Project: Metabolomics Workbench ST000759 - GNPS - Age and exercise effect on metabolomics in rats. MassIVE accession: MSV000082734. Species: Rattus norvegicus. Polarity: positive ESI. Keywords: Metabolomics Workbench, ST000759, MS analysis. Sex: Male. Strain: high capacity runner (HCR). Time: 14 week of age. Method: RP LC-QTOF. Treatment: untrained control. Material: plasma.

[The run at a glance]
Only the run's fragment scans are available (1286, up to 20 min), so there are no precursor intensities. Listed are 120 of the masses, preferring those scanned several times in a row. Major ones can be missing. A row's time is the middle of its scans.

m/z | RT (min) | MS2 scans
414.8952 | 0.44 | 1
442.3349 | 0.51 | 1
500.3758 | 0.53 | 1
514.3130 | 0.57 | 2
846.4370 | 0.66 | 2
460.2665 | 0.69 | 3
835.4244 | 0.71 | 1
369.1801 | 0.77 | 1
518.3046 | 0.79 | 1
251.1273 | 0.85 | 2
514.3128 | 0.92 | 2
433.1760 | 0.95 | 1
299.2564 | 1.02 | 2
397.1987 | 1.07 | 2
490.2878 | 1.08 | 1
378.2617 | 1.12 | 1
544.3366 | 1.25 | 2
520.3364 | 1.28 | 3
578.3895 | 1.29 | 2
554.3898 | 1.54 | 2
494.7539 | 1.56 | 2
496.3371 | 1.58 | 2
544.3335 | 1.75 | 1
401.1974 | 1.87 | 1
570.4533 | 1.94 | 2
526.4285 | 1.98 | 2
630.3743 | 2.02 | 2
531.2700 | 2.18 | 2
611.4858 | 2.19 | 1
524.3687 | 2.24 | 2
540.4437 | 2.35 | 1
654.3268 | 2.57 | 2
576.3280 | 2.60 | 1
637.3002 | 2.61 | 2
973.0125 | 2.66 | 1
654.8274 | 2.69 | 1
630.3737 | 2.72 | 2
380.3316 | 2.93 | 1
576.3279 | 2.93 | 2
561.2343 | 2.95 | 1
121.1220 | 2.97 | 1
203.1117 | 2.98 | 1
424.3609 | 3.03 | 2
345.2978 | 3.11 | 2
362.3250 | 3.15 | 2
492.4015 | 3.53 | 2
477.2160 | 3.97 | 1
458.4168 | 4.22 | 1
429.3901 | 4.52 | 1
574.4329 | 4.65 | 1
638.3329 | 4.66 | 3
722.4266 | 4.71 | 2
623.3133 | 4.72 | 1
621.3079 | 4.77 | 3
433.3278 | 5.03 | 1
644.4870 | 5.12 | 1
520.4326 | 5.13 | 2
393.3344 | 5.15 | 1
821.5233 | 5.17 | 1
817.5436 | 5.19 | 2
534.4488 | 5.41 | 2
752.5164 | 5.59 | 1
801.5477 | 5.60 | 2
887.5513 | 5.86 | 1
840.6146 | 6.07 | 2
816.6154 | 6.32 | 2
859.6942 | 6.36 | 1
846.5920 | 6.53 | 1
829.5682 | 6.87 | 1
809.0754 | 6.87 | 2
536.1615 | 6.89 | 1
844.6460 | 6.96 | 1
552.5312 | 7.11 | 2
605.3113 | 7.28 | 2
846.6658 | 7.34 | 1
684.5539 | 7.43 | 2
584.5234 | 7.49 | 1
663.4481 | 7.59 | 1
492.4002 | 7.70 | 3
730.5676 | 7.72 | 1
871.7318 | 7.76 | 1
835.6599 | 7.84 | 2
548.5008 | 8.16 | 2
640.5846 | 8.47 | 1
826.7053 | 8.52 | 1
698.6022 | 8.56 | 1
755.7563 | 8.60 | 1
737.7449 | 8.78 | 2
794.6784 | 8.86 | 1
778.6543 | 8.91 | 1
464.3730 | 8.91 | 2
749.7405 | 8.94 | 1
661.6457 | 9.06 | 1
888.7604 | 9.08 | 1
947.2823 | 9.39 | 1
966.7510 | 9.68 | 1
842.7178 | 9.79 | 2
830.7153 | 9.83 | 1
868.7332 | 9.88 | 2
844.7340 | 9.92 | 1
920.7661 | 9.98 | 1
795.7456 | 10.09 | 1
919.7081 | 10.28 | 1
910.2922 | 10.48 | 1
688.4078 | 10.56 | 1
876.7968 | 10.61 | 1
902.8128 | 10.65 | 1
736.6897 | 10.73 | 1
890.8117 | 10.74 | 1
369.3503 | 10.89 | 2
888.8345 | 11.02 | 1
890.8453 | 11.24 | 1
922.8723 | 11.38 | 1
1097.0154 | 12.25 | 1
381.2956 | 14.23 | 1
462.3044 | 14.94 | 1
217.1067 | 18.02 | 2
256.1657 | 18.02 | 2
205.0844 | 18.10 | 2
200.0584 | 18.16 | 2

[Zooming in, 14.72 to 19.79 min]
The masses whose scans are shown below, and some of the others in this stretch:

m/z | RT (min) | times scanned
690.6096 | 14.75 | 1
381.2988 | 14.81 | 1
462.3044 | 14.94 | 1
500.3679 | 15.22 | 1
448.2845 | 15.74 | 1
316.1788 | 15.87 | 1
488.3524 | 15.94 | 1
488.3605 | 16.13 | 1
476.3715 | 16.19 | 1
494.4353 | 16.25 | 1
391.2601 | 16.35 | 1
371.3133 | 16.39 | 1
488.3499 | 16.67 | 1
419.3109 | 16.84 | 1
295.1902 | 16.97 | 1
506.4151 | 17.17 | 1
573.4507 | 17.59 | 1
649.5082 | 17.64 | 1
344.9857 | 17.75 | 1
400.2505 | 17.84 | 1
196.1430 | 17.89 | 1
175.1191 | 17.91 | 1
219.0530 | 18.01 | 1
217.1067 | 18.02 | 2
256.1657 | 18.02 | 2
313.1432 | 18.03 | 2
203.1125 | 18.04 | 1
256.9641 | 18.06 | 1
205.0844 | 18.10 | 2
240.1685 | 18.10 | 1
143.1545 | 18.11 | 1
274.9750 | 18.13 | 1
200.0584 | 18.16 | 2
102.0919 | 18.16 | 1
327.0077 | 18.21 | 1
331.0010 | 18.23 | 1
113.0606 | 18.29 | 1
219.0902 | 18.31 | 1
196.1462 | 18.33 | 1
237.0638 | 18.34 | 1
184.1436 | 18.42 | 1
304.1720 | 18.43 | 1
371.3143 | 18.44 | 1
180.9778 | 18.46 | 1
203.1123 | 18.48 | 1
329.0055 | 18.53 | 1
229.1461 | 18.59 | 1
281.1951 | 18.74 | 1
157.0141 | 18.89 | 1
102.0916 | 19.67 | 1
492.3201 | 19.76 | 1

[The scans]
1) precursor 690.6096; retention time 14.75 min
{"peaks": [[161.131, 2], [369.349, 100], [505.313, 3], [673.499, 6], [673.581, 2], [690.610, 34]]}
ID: Likely the lipid CE 20:4 (C47H76O2, [M+NH4]+).

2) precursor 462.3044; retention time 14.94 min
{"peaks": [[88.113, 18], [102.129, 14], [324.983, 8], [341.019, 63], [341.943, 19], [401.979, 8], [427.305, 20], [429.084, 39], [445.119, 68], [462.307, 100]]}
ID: Likely siloxane background ion.

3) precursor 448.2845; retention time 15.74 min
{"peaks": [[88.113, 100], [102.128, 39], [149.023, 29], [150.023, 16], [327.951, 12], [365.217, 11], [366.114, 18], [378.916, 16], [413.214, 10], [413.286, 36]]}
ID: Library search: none. Formula: undetermined. Low-mass fragments fit 102.128 C6H16N+, 88.113 C5H14N+.

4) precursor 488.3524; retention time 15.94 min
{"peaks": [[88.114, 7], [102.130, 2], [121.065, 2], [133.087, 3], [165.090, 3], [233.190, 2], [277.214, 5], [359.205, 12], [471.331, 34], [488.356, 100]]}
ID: Tentatively CC(C)(C)CC(C)(C)c1ccc(OCCOCCOCCOCCOCCOCCO)cc1 or a related isomer (C26H46O7, [M+NH4]+). Likely class: Benzene and substituted derivatives.
Candidates for C26H46O7 [M+NH4]+, with the chance of each: CC(C)(C)CC(C)(C)c1ccc(OCCOCCOCCOCCOCCOCCO)cc1 (0.45); other (0.55)

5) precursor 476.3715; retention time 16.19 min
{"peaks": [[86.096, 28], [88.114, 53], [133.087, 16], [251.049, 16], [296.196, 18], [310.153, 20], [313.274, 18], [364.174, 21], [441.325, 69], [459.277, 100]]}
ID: Ion formula probably C29H50NO4+. The call may need more than this one scan.

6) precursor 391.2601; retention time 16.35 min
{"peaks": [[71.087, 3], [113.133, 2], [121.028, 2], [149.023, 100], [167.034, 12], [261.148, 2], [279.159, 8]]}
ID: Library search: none. Ranked ion formulas (unconfirmed): C19H39N2O4S+, score 0.23.

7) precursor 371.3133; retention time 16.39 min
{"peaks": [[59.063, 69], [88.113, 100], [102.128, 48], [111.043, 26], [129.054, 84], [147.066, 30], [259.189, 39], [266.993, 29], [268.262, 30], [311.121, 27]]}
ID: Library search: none. Formula: undetermined. Low-mass fragments fit 102.128 C6H16N+, 88.113 C5H14N+.

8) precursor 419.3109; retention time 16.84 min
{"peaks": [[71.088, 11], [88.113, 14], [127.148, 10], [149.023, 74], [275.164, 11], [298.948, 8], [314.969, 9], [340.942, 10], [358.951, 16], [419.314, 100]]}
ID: Ion C26H43O4+, likely [M+H]+ of C26H42O4; structure open. Likely class: Benzene and substituted derivatives.

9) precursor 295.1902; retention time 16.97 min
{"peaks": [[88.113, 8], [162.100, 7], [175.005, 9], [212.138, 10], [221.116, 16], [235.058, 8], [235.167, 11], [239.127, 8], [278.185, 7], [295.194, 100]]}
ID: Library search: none. Formula: undetermined. Low-mass fragments fit 88.113 C5H14N+.

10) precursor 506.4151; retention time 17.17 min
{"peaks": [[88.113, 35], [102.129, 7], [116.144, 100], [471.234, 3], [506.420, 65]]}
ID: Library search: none. Ranked ion formulas (unconfirmed): C31H56NO4+, score 0.50. Low-mass fragments fit 116.144 C7H18N+, 88.113 C5H14N+.

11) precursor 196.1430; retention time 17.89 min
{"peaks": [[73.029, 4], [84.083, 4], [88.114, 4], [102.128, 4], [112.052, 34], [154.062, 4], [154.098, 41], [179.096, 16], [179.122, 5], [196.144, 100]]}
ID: Ion formula probably C10H18N3O+. Another ion of the same compound would help confirm this.

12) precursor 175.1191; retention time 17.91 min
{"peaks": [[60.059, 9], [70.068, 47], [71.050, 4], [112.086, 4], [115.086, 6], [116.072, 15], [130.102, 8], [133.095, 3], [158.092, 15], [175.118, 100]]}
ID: Composition C6H15N4O2+; not identified further. A better scan would help confirm this.

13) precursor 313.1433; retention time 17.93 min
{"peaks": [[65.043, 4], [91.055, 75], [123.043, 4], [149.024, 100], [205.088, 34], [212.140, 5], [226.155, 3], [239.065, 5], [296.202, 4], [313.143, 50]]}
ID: Likely Benzyl butyl phthalate, CCCCOC(=O)c1ccccc1C(=O)OCc1ccccc1 or a close isomer (C19H20O4, [M+H]+). Likely class: Benzene and substituted derivatives.
Candidates for C19H20O4 [M+H]+, with the chance of each: Benzyl butyl phthalate, CCCCOC(=O)c1ccccc1C(=O)OCc1ccccc1 (0.44); other (0.56)

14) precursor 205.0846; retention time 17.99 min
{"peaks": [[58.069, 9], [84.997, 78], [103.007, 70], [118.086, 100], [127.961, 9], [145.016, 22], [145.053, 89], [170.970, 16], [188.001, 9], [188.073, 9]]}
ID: Ion formula probably C12H13O3+. The call may need more than this one scan. Some main peaks are unassigned, so the spectrum may be mixed.

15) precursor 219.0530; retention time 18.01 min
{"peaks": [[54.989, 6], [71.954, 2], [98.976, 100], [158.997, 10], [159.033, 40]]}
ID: Likely metal adduct ion.

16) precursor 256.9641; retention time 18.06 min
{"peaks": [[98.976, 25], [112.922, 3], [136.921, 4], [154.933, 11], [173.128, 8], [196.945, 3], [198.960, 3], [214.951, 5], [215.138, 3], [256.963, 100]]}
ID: Likely inorganic or metal-containing ion.

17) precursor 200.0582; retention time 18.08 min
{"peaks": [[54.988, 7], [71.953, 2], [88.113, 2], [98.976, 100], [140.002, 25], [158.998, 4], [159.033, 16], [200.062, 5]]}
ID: Likely calcium adduct ion: CaC7H14NO3+.

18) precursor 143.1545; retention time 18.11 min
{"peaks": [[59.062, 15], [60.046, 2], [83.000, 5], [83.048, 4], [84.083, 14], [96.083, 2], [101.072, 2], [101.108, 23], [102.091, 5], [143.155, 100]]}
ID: Ion formula probably C8H19N2+. The call may need more than this one scan.

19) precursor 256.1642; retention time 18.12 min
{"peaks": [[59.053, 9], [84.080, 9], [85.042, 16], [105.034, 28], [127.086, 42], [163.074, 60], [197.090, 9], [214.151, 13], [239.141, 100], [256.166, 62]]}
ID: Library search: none. Ranked ion formulas (unconfirmed): C12H22N3O3+, score 0.96. The first would be C12H21N3O3 as [M+H]+. Losses from the precursor: NH3 to 239.141. Low-mass fragments fit 84.080 C5H10N+.

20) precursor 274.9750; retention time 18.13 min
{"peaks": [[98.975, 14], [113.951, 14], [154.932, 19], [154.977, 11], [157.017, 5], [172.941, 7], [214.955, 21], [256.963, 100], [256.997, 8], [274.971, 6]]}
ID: Likely inorganic or metal-containing ion.

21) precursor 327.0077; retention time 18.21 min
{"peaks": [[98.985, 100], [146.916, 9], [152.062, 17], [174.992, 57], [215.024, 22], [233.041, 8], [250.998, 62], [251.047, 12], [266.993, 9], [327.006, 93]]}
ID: Ion C9H19Cl3O4P+, likely [M+H]+ of C9H18Cl3O4P; structure open.

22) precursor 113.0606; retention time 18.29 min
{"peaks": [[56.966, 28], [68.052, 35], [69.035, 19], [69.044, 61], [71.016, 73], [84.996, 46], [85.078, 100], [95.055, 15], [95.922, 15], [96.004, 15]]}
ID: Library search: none. Formula: undetermined.

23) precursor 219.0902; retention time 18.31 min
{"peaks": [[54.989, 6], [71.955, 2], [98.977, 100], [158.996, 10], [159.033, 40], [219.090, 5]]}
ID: Likely metal adduct ion.

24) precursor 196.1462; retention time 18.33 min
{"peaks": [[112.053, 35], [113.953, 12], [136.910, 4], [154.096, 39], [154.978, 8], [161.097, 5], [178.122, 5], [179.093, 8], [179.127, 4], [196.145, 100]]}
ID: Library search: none. Formula: undetermined.

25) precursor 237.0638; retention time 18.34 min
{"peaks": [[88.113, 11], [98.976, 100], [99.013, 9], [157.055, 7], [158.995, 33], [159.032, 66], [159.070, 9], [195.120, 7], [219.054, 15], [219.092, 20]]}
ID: Likely metal adduct ion.

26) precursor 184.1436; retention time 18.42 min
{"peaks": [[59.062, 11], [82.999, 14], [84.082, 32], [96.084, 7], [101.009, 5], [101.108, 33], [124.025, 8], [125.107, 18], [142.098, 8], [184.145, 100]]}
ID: Composition C9H18N3O+; not identified further. Another ion of the same compound would help confirm this.

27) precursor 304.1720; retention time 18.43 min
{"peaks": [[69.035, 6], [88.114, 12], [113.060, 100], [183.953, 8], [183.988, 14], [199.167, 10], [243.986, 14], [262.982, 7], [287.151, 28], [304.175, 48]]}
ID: [M+NH4]+ of C14H22O6; best candidate, uncertain: C=C(C)C(=O)OCCOCCOCCOC(=O)C(=C)C. A better scan would help confirm this.
Candidates for C14H22O6 [M+NH4]+, with the chance of each: C=C(C)C(=O)OCCOCCOCCOC(=O)C(=C)C (0.57); other (0.43)

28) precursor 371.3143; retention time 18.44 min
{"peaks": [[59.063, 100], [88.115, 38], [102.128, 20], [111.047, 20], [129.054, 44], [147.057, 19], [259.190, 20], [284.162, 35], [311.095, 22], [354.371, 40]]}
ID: Fragments: 259.190 C14H27O4+, 129.054 C6H9O3+. Ion formula probably C22H43O4+.

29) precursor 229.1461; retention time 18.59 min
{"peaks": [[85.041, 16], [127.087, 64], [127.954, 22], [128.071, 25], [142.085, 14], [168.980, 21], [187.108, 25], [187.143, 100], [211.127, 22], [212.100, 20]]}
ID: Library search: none. Formula: undetermined.

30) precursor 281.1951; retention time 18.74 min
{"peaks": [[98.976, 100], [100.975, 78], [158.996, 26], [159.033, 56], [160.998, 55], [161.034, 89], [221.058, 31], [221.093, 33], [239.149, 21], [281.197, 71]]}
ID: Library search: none. Formula: undetermined. Losses from the precursor: C3H6 to 239.149.

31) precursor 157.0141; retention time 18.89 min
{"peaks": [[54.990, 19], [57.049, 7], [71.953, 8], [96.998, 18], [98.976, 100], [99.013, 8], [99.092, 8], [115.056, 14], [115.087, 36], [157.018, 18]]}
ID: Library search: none. Formula: undetermined.

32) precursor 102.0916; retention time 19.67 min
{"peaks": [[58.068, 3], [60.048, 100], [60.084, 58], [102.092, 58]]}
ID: Ion formula probably C5H12NO+.

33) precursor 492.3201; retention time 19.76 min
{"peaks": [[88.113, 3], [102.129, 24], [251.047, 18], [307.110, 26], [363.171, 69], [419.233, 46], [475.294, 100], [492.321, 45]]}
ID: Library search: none. Ranked ion formulas (unconfirmed): C28H47NO4P+, score 0.89. Low-mass fragments fit 102.129 C6H16N+.

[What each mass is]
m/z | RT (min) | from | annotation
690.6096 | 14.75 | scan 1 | likely CE 20:4, C47H76O2 [M+NH4]+
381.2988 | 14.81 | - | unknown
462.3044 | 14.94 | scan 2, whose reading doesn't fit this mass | unknown
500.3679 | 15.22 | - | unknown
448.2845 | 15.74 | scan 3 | unknown
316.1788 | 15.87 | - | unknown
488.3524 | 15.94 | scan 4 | tentatively CC(C)(C)CC(C)(C)c1ccc(OCCOCCOCCOCCOCCOCCO)cc1 or an isomer, C26H46O7 [M+NH4]+, usually a lab contaminant
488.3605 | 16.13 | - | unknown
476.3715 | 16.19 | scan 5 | tentatively C29H50NO4+
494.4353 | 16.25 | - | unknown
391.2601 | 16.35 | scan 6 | unknown
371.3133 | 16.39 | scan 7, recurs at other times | unknown (perhaps background, or a peak's tail)
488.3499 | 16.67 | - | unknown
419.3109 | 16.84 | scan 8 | probably C26H42O4 [M+H]+
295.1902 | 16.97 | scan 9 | unknown
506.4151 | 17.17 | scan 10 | unknown
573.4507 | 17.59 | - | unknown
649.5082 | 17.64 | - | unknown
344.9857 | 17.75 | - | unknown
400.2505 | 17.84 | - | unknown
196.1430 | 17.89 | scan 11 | tentatively C10H18N3O+
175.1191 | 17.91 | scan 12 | probably C6H15N4O2+
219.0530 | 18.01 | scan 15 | probably a metal adduct ion
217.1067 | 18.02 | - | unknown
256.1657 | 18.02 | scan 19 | unknown
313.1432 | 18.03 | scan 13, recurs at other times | likely Benzyl butyl phthalate or an isomer, C19H20O4 [M+H]+, usually a lab contaminant (perhaps background, or a peak's tail)
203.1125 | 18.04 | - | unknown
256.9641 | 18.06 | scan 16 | probably an inorganic or metal-containing ion
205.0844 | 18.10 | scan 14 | tentatively C12H13O3+ (the spectrum may be mixed)
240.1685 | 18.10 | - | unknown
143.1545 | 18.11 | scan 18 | tentatively C8H19N2+
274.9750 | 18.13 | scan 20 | probably an inorganic or metal-containing ion
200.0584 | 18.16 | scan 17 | probably a calcium adduct ion
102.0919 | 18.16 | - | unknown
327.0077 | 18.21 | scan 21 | probably C9H18Cl3O4P [M+H]+
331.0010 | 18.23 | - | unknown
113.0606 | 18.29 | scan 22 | unknown
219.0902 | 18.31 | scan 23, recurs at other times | probably a metal adduct ion (perhaps background, or a peak's tail)
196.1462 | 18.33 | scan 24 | unknown
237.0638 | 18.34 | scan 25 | probably a metal adduct ion
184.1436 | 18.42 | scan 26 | probably C9H18N3O+
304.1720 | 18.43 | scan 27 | tentatively C=C(C)C(=O)OCCOCCOCCOC(=O)C(=C)C, C14H22O6 [M+NH4]+, usually a lab contaminant
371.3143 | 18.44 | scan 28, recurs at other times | tentatively C22H43O4+ (perhaps background, or a peak's tail)
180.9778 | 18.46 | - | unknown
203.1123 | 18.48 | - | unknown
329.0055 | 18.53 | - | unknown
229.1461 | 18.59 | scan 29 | unknown
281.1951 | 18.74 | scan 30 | unknown
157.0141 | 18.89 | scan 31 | unknown
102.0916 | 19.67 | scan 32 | tentatively C5H12NO+
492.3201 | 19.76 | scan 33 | unknown